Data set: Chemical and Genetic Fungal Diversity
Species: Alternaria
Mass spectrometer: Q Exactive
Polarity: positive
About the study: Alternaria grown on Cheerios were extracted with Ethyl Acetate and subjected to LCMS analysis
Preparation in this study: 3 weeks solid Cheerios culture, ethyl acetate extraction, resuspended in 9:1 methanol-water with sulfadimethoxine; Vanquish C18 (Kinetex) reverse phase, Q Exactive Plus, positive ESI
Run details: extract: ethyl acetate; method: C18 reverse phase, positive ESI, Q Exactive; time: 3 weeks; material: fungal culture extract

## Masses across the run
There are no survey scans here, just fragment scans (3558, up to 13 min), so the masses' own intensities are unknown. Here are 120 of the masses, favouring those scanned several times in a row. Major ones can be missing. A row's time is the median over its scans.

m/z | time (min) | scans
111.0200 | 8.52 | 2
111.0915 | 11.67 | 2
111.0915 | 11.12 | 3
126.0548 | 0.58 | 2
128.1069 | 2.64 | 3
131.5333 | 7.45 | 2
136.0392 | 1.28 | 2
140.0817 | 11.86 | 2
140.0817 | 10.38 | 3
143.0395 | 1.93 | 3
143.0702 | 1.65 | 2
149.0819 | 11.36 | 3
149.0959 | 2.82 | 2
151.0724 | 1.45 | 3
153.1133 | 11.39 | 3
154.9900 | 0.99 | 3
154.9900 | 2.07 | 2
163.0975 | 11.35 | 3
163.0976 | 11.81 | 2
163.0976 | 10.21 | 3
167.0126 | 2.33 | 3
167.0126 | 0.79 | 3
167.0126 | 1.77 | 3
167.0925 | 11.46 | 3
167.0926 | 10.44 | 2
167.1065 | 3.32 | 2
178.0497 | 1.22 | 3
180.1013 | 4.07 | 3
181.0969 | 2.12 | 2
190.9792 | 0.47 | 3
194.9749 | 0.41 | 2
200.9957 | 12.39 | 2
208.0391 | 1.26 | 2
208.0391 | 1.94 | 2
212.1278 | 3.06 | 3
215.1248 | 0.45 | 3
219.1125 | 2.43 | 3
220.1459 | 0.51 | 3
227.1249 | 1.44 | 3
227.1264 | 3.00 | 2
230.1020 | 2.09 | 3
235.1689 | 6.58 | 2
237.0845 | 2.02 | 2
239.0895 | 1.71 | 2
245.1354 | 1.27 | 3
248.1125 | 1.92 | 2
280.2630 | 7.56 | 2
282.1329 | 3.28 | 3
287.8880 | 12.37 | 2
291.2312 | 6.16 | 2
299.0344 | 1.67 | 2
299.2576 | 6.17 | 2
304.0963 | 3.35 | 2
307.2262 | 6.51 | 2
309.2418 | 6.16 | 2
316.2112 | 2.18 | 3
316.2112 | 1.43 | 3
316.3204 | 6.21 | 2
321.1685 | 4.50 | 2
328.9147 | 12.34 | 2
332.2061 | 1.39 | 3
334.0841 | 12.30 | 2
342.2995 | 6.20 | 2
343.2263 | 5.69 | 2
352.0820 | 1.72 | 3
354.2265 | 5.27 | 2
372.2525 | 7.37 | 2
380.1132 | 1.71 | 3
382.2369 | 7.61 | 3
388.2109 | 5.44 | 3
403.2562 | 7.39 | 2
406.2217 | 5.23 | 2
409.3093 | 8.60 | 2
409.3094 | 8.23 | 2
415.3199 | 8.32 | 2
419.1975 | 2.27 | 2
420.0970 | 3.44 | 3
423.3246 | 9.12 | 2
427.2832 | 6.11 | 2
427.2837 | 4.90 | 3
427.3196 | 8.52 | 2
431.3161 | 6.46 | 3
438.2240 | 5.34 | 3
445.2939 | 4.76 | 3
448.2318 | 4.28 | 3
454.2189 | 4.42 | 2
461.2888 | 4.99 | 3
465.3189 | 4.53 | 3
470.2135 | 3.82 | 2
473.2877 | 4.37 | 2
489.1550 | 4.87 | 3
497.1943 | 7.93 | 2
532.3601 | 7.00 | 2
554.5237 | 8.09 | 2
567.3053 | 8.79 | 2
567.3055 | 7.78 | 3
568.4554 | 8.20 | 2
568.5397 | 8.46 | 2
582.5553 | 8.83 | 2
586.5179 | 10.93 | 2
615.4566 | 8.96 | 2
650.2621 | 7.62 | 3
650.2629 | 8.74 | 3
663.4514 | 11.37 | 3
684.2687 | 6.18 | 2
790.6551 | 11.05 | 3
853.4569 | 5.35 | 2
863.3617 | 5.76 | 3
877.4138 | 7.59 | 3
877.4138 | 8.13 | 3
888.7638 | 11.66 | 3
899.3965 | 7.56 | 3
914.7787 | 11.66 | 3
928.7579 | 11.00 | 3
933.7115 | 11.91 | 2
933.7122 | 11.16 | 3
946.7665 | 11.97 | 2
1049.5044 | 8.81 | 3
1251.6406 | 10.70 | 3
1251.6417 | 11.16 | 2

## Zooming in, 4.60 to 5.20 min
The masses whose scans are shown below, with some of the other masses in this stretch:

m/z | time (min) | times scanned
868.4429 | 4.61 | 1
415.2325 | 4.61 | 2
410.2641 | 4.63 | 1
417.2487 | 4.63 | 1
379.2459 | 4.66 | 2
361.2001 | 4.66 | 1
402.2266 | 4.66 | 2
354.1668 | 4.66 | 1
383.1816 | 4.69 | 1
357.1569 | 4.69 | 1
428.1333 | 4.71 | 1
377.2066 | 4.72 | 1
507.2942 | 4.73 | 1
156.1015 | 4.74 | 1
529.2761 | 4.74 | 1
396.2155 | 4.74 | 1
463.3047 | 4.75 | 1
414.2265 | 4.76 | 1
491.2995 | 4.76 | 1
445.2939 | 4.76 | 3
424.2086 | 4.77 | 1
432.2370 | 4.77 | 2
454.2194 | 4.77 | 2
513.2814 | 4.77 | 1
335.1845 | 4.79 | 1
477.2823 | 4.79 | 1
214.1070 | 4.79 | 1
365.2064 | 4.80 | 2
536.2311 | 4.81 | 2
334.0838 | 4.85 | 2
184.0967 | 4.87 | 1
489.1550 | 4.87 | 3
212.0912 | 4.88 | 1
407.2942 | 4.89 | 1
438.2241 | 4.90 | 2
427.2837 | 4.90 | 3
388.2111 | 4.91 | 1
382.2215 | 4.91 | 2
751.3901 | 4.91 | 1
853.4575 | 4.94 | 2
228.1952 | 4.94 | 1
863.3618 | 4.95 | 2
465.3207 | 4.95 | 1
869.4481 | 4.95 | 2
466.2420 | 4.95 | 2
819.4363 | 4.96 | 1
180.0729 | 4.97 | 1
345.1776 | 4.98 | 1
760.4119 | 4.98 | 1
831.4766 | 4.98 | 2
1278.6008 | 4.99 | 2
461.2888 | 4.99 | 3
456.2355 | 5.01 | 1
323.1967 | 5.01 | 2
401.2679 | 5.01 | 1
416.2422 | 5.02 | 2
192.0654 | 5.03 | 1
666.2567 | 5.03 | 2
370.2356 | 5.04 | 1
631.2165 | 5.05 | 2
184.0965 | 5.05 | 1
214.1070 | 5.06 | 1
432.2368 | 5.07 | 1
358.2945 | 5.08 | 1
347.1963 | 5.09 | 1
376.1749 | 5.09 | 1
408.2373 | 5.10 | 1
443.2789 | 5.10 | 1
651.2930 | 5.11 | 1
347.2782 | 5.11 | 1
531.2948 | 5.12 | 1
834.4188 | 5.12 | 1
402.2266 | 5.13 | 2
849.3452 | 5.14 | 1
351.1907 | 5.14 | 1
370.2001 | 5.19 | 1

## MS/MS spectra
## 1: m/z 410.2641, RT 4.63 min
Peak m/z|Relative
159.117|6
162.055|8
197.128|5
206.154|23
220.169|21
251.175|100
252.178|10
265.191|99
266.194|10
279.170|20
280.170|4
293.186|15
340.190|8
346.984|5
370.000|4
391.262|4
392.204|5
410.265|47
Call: Ion C21H36N3O5+; neutral C21H35N3O5, RDBE 6; structure open.
Peak formulas, by exact mass:
  159.117 = C12H15+
  162.055 = C9H8NO2+
  197.128 = C10H17N2O2+
  206.154 = C13H20NO+
  220.169 = C14H22NO+ (C7H14N2O4 lost)
  251.175 = C14H23N2O2+ (C7H13NO3 lost)
  265.191 = C15H25N2O2+ (C6H11NO3 lost)
  279.170 = C15H23N2O3+ (C6H13NO2 lost)
  293.186 = C16H25N2O3+ (C5H11NO2 lost)
  410.265 = C21H36N3O5+ (precursor)

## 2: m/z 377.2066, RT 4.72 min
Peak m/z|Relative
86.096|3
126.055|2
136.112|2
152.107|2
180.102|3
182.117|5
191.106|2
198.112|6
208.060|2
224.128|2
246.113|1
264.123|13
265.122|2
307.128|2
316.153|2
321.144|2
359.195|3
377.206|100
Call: Formula C20H28N2O5 ([M+H]+), rings plus double bonds: 8. No structure assigned.
Peak formulas, by exact mass:
  86.096 = C5H12N+
  126.055 = C6H8NO2+
  136.112 = C9H14N+
  152.107 = C9H14NO+
  180.102 = C10H14NO2+ (C10H15NO3 lost)
  182.117 = C10H16NO2+ (C10H13NO3 lost)
  191.106 = C12H15O2+ (C8H14N2O3 lost)
  198.112 = C10H16NO3+ (C10H13NO2 lost)
  208.060 = C10H10NO4+ (C10H19NO lost)
  224.128 = C12H18NO3+ (C8H11NO2 lost)
  246.113 = C14H16NO3+ (C6H13NO2 lost)
  264.123 = C14H18NO4+ (C6H11NO lost)
  265.122 = C18H17O2+
  307.128 = C15H19N2O5+ (C5H10 lost)
  316.153 = C18H22NO4+ (C2H7NO lost)
  321.144 = C16H21N2O5+ (C4H8 lost)
  359.195 = C20H27N2O4+ (H2O lost)
  377.206 = C20H29N2O5+ (precursor)

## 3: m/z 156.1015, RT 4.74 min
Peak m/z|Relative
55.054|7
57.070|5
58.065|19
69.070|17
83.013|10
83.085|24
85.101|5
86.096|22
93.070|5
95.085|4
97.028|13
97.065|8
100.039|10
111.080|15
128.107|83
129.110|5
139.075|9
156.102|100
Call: Ion formula C8H14NO2+; adduct and structure open.
Peak formulas, by exact mass:
  55.054 = C4H7+ (C4H7NO2 lost)
  57.070 = C4H9+ (C4H5NO2 lost)
  58.065 = C3H8N+ (C5H6O2 lost)
  69.070 = C5H9+ (C3H5NO2 lost)
  83.013 = C4H3O2+ (C4H11N lost)
  83.085 = C6H11+ (C2H3NO2 lost)
  85.101 = C6H13+ (C2HNO2 lost)
  86.096 = C5H12N+ (C3H2O2 lost)
  93.070 = C7H9+ (CH5NO2 lost)
  95.085 = C7H11+ (CH3NO2 lost)
  97.028 = C5H5O2+ (C3H9N lost)
  97.065 = C6H9O+ (C2H5NO lost)
  100.039 = C4H6NO2+ (C4H8 lost)
  111.080 = C7H11O+ (CH3NO lost)
  128.107 = C7H14NO+ (CO lost)
  139.075 = C8H11O2+ (NH3 lost)
  156.102 = C8H14NO2+ (precursor)

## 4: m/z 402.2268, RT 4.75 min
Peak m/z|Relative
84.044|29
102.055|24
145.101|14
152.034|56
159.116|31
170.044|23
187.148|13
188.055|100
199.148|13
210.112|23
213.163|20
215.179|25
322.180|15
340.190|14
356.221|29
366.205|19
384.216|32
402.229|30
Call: Ion formula C23H32NO5+; adduct and structure open.
Peak formulas, by exact mass:
  84.044 = C4H6NO+
  102.055 = C4H8NO2+
  145.101 = C11H13+
  152.034 = C7H6NO3+
  159.116 = C12H15+
  170.044 = C7H8NO4+
  187.148 = C14H19+
  188.055 = C7H10NO5+
  199.148 = C15H19+
  210.112 = C11H16NO3+ (C12H16O2 lost)
  213.163 = C16H21+ (C7H11NO5 lost)
  215.179 = C16H23+ (C7H9NO5 lost)
  322.180 = C21H24NO2+
  340.190 = C21H26NO3+ (C2H6O2 lost)
  356.221 = C22H30NO3+ (CH2O2 lost)
  366.205 = C23H28NO3+ (2 H2O lost)
  384.216 = C23H30NO4+ (H2O lost)
  402.229 = C23H32NO5+ (precursor)

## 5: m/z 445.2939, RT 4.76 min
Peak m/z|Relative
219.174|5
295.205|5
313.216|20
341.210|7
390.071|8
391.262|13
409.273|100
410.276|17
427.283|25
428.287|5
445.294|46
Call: Ion formula C27H41O5+; adduct and structure open.
Peak formulas, by exact mass:
  219.174 = C15H23O+
  295.205 = C21H27O+ (C6H14O4 lost)
  313.216 = C21H29O2+ (C6H12O3 lost)
  341.210 = C22H29O3+ (C5H12O2 lost)
  391.262 = C27H35O2+ (3 H2O lost)
  409.273 = C27H37O3+ (2 H2O lost)
  427.283 = C27H39O4+ (H2O lost)
  445.294 = C27H41O5+ (precursor)

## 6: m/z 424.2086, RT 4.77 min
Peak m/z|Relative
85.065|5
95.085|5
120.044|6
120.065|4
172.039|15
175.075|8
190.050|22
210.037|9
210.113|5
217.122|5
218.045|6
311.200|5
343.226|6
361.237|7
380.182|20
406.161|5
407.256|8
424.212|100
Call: Fragments with one fitting formula: 120.065 C4H10NO3+, 95.085 C7H11+, 85.065 C5H9O+. Formula candidates: C18H35NO8P+ 0.11.

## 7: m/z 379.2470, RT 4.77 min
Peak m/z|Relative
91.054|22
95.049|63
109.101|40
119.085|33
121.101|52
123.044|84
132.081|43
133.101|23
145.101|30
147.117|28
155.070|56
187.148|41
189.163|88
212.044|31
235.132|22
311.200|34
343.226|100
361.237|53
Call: Ion formula C22H35O5+; adduct and structure open.
Peak formulas, by exact mass:
  91.054 = C7H7+
  95.049 = C6H7O+
  109.101 = C8H13+
  119.085 = C9H11+
  121.101 = C9H13+
  123.044 = C7H7O2+
  133.101 = C10H13+
  145.101 = C11H13+
  147.117 = C11H15+
  155.070 = C8H11O3+
  187.148 = C14H19+ (C8H16O5 lost)
  189.163 = C14H21+ (C8H14O5 lost)
  235.132 = C14H19O3+ (C8H16O2 lost)
  311.200 = C21H27O2+
  343.226 = C22H31O3+ (2 H2O lost)
  361.237 = C22H33O4+ (H2O lost)

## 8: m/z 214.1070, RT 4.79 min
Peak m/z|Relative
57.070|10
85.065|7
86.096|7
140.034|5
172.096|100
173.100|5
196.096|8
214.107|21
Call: Ion formula C10H16NO4+; adduct and structure open.
Peak formulas, by exact mass:
  57.070 = C4H9+ (C6H7NO4 lost)
  85.065 = C5H9O+ (C5H7NO3 lost)
  86.096 = C5H12N+ (C5H4O4 lost)
  140.034 = C6H6NO3+ (C4H10O lost)
  172.096 = C8H14NO3+ (C2H2O lost)
  196.096 = C10H14NO3+ (H2O lost)
  214.107 = C10H16NO4+ (precursor)

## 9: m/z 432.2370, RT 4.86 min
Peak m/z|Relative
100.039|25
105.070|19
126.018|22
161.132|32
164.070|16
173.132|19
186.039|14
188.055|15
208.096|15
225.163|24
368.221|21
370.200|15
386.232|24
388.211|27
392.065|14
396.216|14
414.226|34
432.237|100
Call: Likely formula C24H33NO6 ([M+H]+, ion C24H34NO6+).
Peak formulas, by exact mass:
  100.039 = C4H6NO2+
  105.070 = C8H9+
  126.018 = C5H4NO3+
  161.132 = C12H17+
  164.070 = C9H10NO2+
  173.132 = C13H17+
  186.039 = C7H8NO5+
  188.055 = C7H10NO5+
  208.096 = C11H14NO3+
  225.163 = C17H21+
  368.221 = C23H30NO3+ (CH2O2 + H2O lost)
  370.200 = C22H28NO4+ (C2H6O2 lost)
  386.232 = C23H32NO4+ (CH2O2 lost)
  388.211 = C22H30NO5+ (C2H4O lost)
  396.216 = C24H30NO4+ (2 H2O lost)
  414.226 = C24H32NO5+ (H2O lost)
  432.237 = C24H34NO6+ (precursor)

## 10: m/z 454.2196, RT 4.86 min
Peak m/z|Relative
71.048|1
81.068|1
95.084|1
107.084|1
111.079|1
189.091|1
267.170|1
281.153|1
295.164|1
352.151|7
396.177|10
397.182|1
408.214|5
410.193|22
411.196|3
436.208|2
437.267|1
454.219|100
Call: Likely formula C24H33NO6 ([M+Na]+, ion C24H33NNaO6+).
Peak formulas, by exact mass:
  111.079 = C5H12NaO+
  189.091 = C12H13O2+
  281.153 = C19H21O2+ (C5H12NNaO4 lost)
  352.151 = C19H23NNaO4+ (C5H10O2 lost)
  396.177 = C21H27NNaO5+ (C3H6O lost)
  408.214 = C23H31NNaO4+ (CH2O2 lost)
  410.193 = C22H29NNaO5+ (C2H4O lost)
  436.208 = C24H31NNaO5+ (H2O lost)
  454.219 = C24H33NNaO6+ (precursor)

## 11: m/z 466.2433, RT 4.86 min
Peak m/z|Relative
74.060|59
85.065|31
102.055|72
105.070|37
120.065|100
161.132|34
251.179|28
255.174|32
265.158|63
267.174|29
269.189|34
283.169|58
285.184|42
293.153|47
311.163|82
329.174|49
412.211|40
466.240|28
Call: Likely formula C24H35NO8 ([M+H]+, ion C24H36NO8+).
Peak formulas, by exact mass:
  74.060 = C3H8NO+
  85.065 = C5H9O+
  102.055 = C4H8NO2+
  105.070 = C8H9+
  120.065 = C4H10NO3+
  161.132 = C12H17+
  251.179 = C19H23+
  255.174 = C18H23O+
  267.174 = C19H23O+ (C5H13NO7 lost)
  269.189 = C19H25O+ (C5H11NO7 lost)
  283.169 = C19H23O2+ (C5H13NO6 lost)
  285.184 = C19H25O2+ (C5H11NO6 lost)
  329.174 = C20H25O4+ (C4H11NO4 lost)
  412.211 = C24H30NO5+ (3 H2O lost)
  466.240 = C24H36NO8+ (precursor)

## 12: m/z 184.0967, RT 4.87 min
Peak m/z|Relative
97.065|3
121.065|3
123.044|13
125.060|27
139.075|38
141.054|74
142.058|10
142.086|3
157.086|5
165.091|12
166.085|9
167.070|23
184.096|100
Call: Ion formula C9H14NO3+; adduct and structure open.
Peak formulas, by exact mass:
  97.065 = C6H9O+ (C3H5NO2 lost)
  121.065 = C8H9O+ (CH5NO2 lost)
  123.044 = C7H7O2+ (C2H7NO lost)
  125.060 = C7H9O2+ (C2H5NO lost)
  139.075 = C8H11O2+ (CH3NO lost)
  141.054 = C7H9O3+ (C2H5N lost)
  142.086 = C7H12NO2+ (C2H2O lost)
  157.086 = C8H13O3+ (HCN lost)
  167.070 = C9H11O3+ (NH3 lost)
  184.096 = C9H14NO3+ (precursor)

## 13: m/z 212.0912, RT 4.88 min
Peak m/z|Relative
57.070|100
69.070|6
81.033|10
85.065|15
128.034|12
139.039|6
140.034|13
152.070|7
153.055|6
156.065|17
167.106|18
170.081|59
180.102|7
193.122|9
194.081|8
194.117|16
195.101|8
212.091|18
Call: Ion formula C10H14NO4+; adduct and structure open.
Peak formulas, by exact mass:
  57.070 = C4H9+ (C6H5NO4 lost)
  69.070 = C5H9+ (C5H5NO4 lost)
  81.033 = C5H5O+ (C5H9NO3 lost)
  85.065 = C5H9O+ (C5H5NO3 lost)
  128.034 = C5H6NO3+ (C5H8O lost)
  139.039 = C7H7O3+ (C3H7NO lost)
  140.034 = C6H6NO3+ (C4H8O lost)
  152.070 = C8H10NO2+ (C2H4O2 lost)
  153.055 = C8H9O3+ (C2H5NO lost)
  156.065 = C7H10NO3+ (C3H4O lost)
  170.081 = C8H12NO3+ (C2H2O lost)
  194.081 = C10H12NO3+ (H2O lost)
  212.091 = C10H14NO4+ (precursor)

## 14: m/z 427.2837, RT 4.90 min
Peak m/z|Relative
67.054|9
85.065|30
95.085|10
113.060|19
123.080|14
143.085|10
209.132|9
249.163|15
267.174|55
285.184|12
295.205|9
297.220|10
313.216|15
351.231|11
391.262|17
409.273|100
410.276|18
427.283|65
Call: Ion formula C27H39O4+; adduct and structure open.
Peak formulas, by exact mass:
  67.054 = C5H7+
  85.065 = C5H9O+
  95.085 = C7H11+
  113.060 = C6H9O2+
  123.080 = C8H11O+
  143.085 = C11H11+
  209.132 = C16H17+
  249.163 = C19H21+ (C8H18O4 lost)
  267.174 = C19H23O+ (C8H16O3 lost)
  285.184 = C19H25O2+ (C8H14O2 lost)
  295.205 = C21H27O+ (C6H12O3 lost)
  297.220 = C21H29O+ (C6H10O3 lost)
  313.216 = C21H29O2+ (C6H10O2 lost)
  351.231 = C24H31O2+ (C3H8O2 lost)
  391.262 = C27H35O2+ (2 H2O lost)
  409.273 = C27H37O3+ (H2O lost)
  427.283 = C27H39O4+ (precursor)

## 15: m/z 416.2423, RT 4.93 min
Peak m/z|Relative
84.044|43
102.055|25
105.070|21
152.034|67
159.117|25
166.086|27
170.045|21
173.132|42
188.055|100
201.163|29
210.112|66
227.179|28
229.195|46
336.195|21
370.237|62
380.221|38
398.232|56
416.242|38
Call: Ion formula C24H34NO5+; adduct and structure open.
Peak formulas, by exact mass:
  84.044 = C4H6NO+
  102.055 = C4H8NO2+
  105.070 = C8H9+
  152.034 = C7H6NO3+
  159.117 = C12H15+
  166.086 = C9H12NO2+
  170.045 = C7H8NO4+
  173.132 = C13H17+
  188.055 = C7H10NO5+
  201.163 = C15H21+
  210.112 = C11H16NO3+
  227.179 = C17H23+ (C7H11NO5 lost)
  229.195 = C17H25+ (C7H9NO5 lost)
  336.195 = C22H26NO2+
  370.237 = C23H32NO3+ (CH2O2 lost)
  380.221 = C24H30NO3+ (2 H2O lost)
  398.232 = C24H32NO4+ (H2O lost)
  416.242 = C24H34NO5+ (precursor)

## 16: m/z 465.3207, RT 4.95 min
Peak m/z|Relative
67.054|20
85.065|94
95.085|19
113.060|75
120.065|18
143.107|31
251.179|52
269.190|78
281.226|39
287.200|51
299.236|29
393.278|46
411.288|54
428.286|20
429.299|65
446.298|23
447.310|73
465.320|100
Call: Ion formula C27H45O6+; adduct and structure open.
Peak formulas, by exact mass:
  67.054 = C5H7+
  85.065 = C5H9O+
  95.085 = C7H11+
  113.060 = C6H9O2+
  143.107 = C8H15O2+
  251.179 = C19H23+
  287.200 = C19H27O2+ (C8H18O4 lost)
  299.236 = C21H31O+ (C6H14O5 lost)
  393.278 = C27H37O2+
  411.288 = C27H39O3+ (3 H2O lost)
  429.299 = C27H41O4+ (2 H2O lost)
  447.310 = C27H43O5+ (H2O lost)
  465.320 = C27H45O6+ (precursor)

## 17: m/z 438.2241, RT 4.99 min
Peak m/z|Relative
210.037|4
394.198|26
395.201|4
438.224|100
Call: Likely formula C24H33NO5 ([M+Na]+, ion C24H33NNaO5+).
Peak formulas, by exact mass:
  210.037 = C7H9NNaO5+
  394.198 = C22H29NNaO4+ (C2H4O lost)
  438.224 = C24H33NNaO5+ (precursor)

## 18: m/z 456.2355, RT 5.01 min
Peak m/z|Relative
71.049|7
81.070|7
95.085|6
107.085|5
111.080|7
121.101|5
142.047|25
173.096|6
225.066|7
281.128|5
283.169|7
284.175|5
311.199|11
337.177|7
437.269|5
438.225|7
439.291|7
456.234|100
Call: Likely formula C24H35NO6 ([M+Na]+, ion C24H35NNaO6+).
Peak formulas, by exact mass:
  71.049 = C4H7O+
  81.070 = C6H9+
  95.085 = C7H11+
  107.085 = C8H11+
  111.080 = C7H11O+
  121.101 = C9H13+
  142.047 = C4H9NNaO3+
  173.096 = C12H13O+
  283.169 = C19H23O2+ (C5H12NNaO4 lost)
  311.199 = C19H28NaO2+ (C5H7NO4 lost)
  337.177 = C20H26NaO3+ (C4H9NO3 lost)
  438.225 = C24H33NNaO5+ (H2O lost)
  456.234 = C24H35NNaO6+ (precursor)

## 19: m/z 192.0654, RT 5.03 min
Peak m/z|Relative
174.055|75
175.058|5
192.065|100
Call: Ion formula C10H10NO3+; adduct and structure open.
Peak formulas, by exact mass:
  174.055 = C10H8NO2+ (H2O lost)
  192.065 = C10H10NO3+ (precursor)

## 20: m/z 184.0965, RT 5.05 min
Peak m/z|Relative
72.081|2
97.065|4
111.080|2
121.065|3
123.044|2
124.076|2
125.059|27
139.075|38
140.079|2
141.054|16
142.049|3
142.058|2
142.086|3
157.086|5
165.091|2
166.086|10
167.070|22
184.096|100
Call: Likely formula C9H13NO3 ([M+H]+, ion C9H14NO3+).
Candidates for C9H13NO3 [M+H]+, with the chance of each:
  3-Aipta, CC(=O)C1=C(O)C(C(C)C)NC1=O (15%)
  not listed (85%)
Peak formulas, by exact mass:
  72.081 = C4H10N+ (C5H4O3 lost)
  97.065 = C6H9O+ (C3H5NO2 lost)
  111.080 = C7H11O+ (C2H3NO2 lost)
  121.065 = C8H9O+ (CH5NO2 lost)
  123.044 = C7H7O2+ (C2H7NO lost)
  124.076 = C7H10NO+ (C2H4O2 lost)
  125.059 = C7H9O2+ (C2H5NO lost)
  139.075 = C8H11O2+ (CH3NO lost)
  141.054 = C7H9O3+ (C2H5N lost)
  142.049 = C6H8NO3+ (C3H6 lost)
  142.086 = C7H12NO2+ (C2H2O lost)
  157.086 = C8H13O3+ (HCN lost)
  166.086 = C9H12NO2+ (H2O lost)
  167.070 = C9H11O3+ (NH3 lost)
  184.096 = C9H14NO3+ (precursor)

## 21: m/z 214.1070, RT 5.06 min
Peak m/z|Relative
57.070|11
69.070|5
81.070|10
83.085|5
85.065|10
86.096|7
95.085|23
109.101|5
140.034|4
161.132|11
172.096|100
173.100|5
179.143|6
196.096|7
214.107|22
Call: Ion formula C10H16NO4+; adduct and structure open.
Peak formulas, by exact mass:
  57.070 = C4H9+ (C6H7NO4 lost)
  69.070 = C5H9+ (C5H7NO4 lost)
  81.070 = C6H9+ (C4H7NO4 lost)
  83.085 = C6H11+ (C4H5NO4 lost)
  85.065 = C5H9O+ (C5H7NO3 lost)
  86.096 = C5H12N+ (C5H4O4 lost)
  95.085 = C7H11+ (C3H5NO4 lost)
  109.101 = C8H13+ (C2H3NO4 lost)
  140.034 = C6H6NO3+ (C4H10O lost)
  172.096 = C8H14NO3+ (C2H2O lost)
  196.096 = C10H14NO3+ (H2O lost)
  214.107 = C10H16NO4+ (precursor)

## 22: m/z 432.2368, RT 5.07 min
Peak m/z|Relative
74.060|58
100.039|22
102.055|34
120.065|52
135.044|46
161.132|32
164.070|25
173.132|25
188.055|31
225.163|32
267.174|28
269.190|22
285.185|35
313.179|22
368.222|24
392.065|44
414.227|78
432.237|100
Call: Best ion formula, uncertain: C24H34NO6+.
Peak formulas, by exact mass:
  74.060 = C3H8NO+
  100.039 = C4H6NO2+
  102.055 = C4H8NO2+
  120.065 = C4H10NO3+
  135.044 = C8H7O2+
  161.132 = C12H17+
  164.070 = C9H10NO2+
  173.132 = C13H17+
  188.055 = C7H10NO5+
  225.163 = C17H21+
  267.174 = C19H23O+ (C5H11NO5 lost)
  269.190 = C19H25O+ (C5H9NO5 lost)
  285.185 = C19H25O2+ (C5H9NO4 lost)
  313.179 = C20H25O3+ (C4H9NO3 lost)
  368.222 = C23H30NO3+ (CH2O2 + H2O lost)
  414.227 = C24H32NO5+ (H2O lost)
  432.237 = C24H34NO6+ (precursor)

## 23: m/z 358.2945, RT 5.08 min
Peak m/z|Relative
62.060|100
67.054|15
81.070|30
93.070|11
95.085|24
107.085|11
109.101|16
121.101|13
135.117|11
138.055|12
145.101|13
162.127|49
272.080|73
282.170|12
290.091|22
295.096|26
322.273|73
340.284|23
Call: Ion formula C20H40NO4+; adduct and structure open.
Peak formulas, by exact mass:
  62.060 = C2H8NO+
  67.054 = C5H7+
  81.070 = C6H9+
  93.070 = C7H9+
  95.085 = C7H11+
  107.085 = C8H11+
  109.101 = C8H13+
  121.101 = C9H13+
  135.117 = C10H15+
  138.055 = C7H8NO2+
  145.101 = C11H13+
  162.127 = C11H16N+
  322.273 = C20H36NO2+ (2 H2O lost)
  340.284 = C20H38NO3+ (H2O lost)

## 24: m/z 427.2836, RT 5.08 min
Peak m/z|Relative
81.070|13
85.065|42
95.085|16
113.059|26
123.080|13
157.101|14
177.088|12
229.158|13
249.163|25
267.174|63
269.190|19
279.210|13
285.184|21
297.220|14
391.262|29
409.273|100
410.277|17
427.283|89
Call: Ion formula C27H39O4+; adduct and structure open.
Peak formulas, by exact mass:
  81.070 = C6H9+
  85.065 = C5H9O+
  95.085 = C7H11+
  113.059 = C6H9O2+
  123.080 = C8H11O+
  157.101 = C12H13+
  229.158 = C16H21O+ (C11H18O3 lost)
  249.163 = C19H21+ (C8H18O4 lost)
  267.174 = C19H23O+ (C8H16O3 lost)
  269.190 = C19H25O+ (C8H14O3 lost)
  279.210 = C21H27+ (C6H12O4 lost)
  285.184 = C19H25O2+ (C8H14O2 lost)
  297.220 = C21H29O+ (C6H10O3 lost)
  391.262 = C27H35O2+ (2 H2O lost)
  409.273 = C27H37O3+ (H2O lost)
  427.283 = C27H39O4+ (precursor)

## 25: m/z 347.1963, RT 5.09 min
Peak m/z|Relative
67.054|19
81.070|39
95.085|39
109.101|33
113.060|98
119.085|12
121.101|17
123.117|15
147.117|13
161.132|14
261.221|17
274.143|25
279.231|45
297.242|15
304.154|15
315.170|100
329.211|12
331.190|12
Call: Neutral losses: CH4O to 315.170. Fragments with one fitting formula: 161.132 C12H17+, 147.117 C11H15+, 123.117 C9H15+, 121.101 C9H13+, 119.085 C9H11+, 113.060 C6H9O2+, 109.101 C8H13+, 95.085 C7H11+, 81.070 C6H9+, 67.054 C5H7+.

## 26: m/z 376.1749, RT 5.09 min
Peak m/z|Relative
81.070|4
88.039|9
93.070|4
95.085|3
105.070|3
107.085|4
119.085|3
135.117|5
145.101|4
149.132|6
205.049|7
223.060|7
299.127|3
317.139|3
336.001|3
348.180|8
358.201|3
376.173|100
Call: Likely formula C20H25NO6 ([M+H]+, ion C20H26NO6+).
Peak formulas, by exact mass:
  81.070 = C6H9+
  88.039 = C3H6NO2+
  93.070 = C7H9+
  95.085 = C7H11+
  105.070 = C8H9+
  107.085 = C8H11+
  119.085 = C9H11+
  135.117 = C10H15+
  145.101 = C11H13+
  149.132 = C11H17+
  205.049 = C11H9O4+ (C9H17NO2 lost)
  223.060 = C11H11O5+ (C9H15NO lost)
  299.127 = C18H19O4+ (C2H7NO2 lost)
  317.139 = C18H21O5+ (C2H5NO lost)
  348.180 = C19H26NO5+ (CO lost)
  376.173 = C20H26NO6+ (precursor)

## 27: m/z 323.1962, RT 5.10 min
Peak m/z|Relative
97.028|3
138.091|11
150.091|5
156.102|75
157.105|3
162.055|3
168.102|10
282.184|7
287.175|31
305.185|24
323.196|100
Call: Best ion formula, uncertain: C17H27N2O4+.
Peak formulas, by exact mass:
  97.028 = C5H5O2+
  138.091 = C8H12NO+ (C9H15NO3 lost)
  150.091 = C9H12NO+ (C8H15NO3 lost)
  156.102 = C8H14NO2+ (C9H13NO2 lost)
  162.055 = C9H8NO2+ (C8H19NO2 lost)
  168.102 = C9H14NO2+ (C8H13NO2 lost)
  287.175 = C17H23N2O2+ (2 H2O lost)
  305.185 = C17H25N2O3+ (H2O lost)
  323.196 = C17H27N2O4+ (precursor)

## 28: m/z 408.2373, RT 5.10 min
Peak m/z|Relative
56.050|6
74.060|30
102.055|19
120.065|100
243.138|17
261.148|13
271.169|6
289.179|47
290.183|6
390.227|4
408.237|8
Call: Likely formula C22H33NO6 ([M+H]+, ion C22H34NO6+).
Peak formulas, by exact mass:
  56.050 = C3H6N+
  74.060 = C3H8NO+
  102.055 = C4H8NO2+
  120.065 = C4H10NO3+
  243.138 = C16H19O2+ (C6H15NO4 lost)
  261.148 = C16H21O3+ (C6H13NO3 lost)
  271.169 = C18H23O2+ (C4H11NO4 lost)
  289.179 = C18H25O3+ (C4H9NO3 lost)
  390.227 = C22H32NO5+ (H2O lost)
  408.237 = C22H34NO6+ (precursor)

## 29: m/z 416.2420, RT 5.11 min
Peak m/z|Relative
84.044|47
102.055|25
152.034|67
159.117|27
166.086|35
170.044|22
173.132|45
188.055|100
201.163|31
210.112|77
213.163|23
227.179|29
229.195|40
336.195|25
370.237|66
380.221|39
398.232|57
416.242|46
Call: Ion formula C24H34NO5+; adduct and structure open.
Peak formulas, by exact mass:
  84.044 = C4H6NO+
  102.055 = C4H8NO2+
  152.034 = C7H6NO3+
  159.117 = C12H15+
  166.086 = C9H12NO2+
  170.044 = C7H8NO4+
  173.132 = C13H17+
  188.055 = C7H10NO5+
  201.163 = C15H21+
  210.112 = C11H16NO3+
  213.163 = C16H21+
  227.179 = C17H23+ (C7H11NO5 lost)
  229.195 = C17H25+ (C7H9NO5 lost)
  336.195 = C22H26NO2+
  370.237 = C23H32NO3+ (CH2O2 lost)
  380.221 = C24H30NO3+ (2 H2O lost)
  398.232 = C24H32NO4+ (H2O lost)
  416.242 = C24H34NO5+ (precursor)

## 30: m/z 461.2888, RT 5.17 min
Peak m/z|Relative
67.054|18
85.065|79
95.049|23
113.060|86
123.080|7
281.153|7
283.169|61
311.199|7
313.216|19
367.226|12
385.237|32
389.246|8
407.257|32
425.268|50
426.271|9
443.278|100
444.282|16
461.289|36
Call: Ion formula C27H41O6+; adduct and structure open.
Peak formulas, by exact mass:
  67.054 = C5H7+
  85.065 = C5H9O+
  95.049 = C6H7O+
  113.060 = C6H9O2+
  123.080 = C8H11O+
  283.169 = C19H23O2+ (C8H18O4 lost)
  311.199 = C21H27O2+ (C6H14O4 lost)
  313.216 = C21H29O2+ (C6H12O4 lost)
  367.226 = C24H31O3+
  385.237 = C24H33O4+ (C3H8O2 lost)
  389.246 = C27H33O2+
  407.257 = C27H35O3+ (3 H2O lost)
  425.268 = C27H37O4+ (2 H2O lost)
  443.278 = C27H39O5+ (H2O lost)
  461.289 = C27H41O6+ (precursor)

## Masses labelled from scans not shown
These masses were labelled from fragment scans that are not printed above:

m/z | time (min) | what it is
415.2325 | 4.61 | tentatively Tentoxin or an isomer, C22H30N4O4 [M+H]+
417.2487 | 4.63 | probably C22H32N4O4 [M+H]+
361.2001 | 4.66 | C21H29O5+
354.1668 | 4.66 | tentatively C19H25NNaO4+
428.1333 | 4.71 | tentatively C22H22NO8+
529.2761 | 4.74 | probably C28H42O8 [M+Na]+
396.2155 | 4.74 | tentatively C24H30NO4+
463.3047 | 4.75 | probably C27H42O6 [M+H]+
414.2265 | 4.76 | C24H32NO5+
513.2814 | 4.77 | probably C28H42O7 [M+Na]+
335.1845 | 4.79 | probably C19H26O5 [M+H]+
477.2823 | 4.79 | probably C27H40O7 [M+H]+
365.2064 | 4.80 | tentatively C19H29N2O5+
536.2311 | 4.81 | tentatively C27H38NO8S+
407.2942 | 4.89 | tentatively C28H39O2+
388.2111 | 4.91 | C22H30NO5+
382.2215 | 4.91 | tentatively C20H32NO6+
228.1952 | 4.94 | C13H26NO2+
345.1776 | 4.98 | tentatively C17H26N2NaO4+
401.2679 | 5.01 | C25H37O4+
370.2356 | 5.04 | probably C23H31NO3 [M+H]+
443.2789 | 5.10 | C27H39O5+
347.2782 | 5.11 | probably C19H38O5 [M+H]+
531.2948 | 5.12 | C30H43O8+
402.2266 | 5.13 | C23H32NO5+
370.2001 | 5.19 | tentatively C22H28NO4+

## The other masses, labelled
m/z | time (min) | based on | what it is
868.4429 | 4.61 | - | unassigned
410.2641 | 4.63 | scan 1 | C21H36N3O5+
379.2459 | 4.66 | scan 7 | C22H35O5+
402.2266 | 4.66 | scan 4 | C23H32NO5+
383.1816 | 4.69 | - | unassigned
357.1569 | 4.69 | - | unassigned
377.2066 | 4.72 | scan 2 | probably C20H28N2O5 [M+H]+
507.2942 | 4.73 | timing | probably [M+H]+ of the molecule that gives 529.2761 (C28H42O8)
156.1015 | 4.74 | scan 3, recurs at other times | C8H14NO2+ (perhaps background, or a peak's tail)
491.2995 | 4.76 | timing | probably [M+H]+ of the molecule that gives 513.2814 (C28H42O7)
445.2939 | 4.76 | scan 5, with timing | probably [M+H-H2O]+ of the molecule that gives 463.3047 (C27H42O6)
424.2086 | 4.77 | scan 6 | unassigned
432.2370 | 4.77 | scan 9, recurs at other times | probably C24H33NO6 [M+H]+ (perhaps background, or a peak's tail)
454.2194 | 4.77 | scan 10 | probably C24H33NO6 [M+Na]+
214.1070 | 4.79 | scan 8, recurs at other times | C10H16NO4+ (perhaps background, or a peak's tail)
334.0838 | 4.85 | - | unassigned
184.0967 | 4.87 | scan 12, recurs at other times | C9H14NO3+ (perhaps background, or a peak's tail)
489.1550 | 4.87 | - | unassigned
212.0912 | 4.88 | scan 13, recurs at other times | C10H14NO4+ (perhaps background, or a peak's tail)
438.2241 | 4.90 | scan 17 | probably C24H33NO5 [M+Na]+
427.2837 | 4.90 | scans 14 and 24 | C27H39O4+
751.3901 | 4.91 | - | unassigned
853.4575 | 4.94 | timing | probably [2M+Na]+ of the molecule that gives 438.2241 (C24H33NO5)
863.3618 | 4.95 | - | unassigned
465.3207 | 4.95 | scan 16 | C27H45O6+
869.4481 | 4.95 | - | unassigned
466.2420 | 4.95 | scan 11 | probably C24H35NO8 [M+H]+
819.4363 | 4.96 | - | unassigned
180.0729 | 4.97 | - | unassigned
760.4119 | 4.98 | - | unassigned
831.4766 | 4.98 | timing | probably [2M+H]+ of the molecule that gives 438.2241 (C24H33NO5)
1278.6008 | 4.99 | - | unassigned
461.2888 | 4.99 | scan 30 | C27H41O6+
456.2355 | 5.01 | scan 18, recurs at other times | probably C24H35NO6 [M+Na]+ (perhaps background, or a peak's tail)
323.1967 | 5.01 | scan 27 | tentatively C17H27N2O4+
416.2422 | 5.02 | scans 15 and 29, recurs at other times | C24H34NO5+ (perhaps background, or a peak's tail)
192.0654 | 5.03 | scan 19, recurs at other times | C10H10NO3+ (perhaps background, or a peak's tail)
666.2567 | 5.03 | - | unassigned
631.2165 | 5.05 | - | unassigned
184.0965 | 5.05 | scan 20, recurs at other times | probably C9H13NO3 [M+H]+ (perhaps background, or a peak's tail)
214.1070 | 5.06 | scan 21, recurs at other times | C10H16NO4+ (perhaps background, or a peak's tail)
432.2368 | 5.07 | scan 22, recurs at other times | tentatively C24H34NO6+ (perhaps background, or a peak's tail)
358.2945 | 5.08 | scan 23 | C20H40NO4+
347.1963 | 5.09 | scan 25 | unassigned
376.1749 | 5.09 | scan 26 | probably C20H25NO6 [M+H]+
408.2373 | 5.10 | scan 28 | probably C22H33NO6 [M+H]+
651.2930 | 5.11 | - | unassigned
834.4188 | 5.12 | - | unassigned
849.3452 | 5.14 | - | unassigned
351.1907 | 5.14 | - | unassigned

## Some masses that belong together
- At 4.74 min, 2 masses probably come from one molecule, C28H42O8: 529.2761 [M+Na]+ and 507.2942 [M+H]+.
- At 4.75 min, 2 masses probably come from one molecule, C27H42O6: 463.3047 [M+H]+ and 445.2939 [M+H-H2O]+.
- At 4.77 min, 2 masses probably come from one molecule, C28H42O7: 513.2814 [M+Na]+ and 491.2995 [M+H]+.
- At 4.90 min, 3 masses probably come from one molecule, C24H33NO5: 438.2241 [M+Na]+, 831.4766 [2M+H]+ and 853.4575 [2M+Na]+.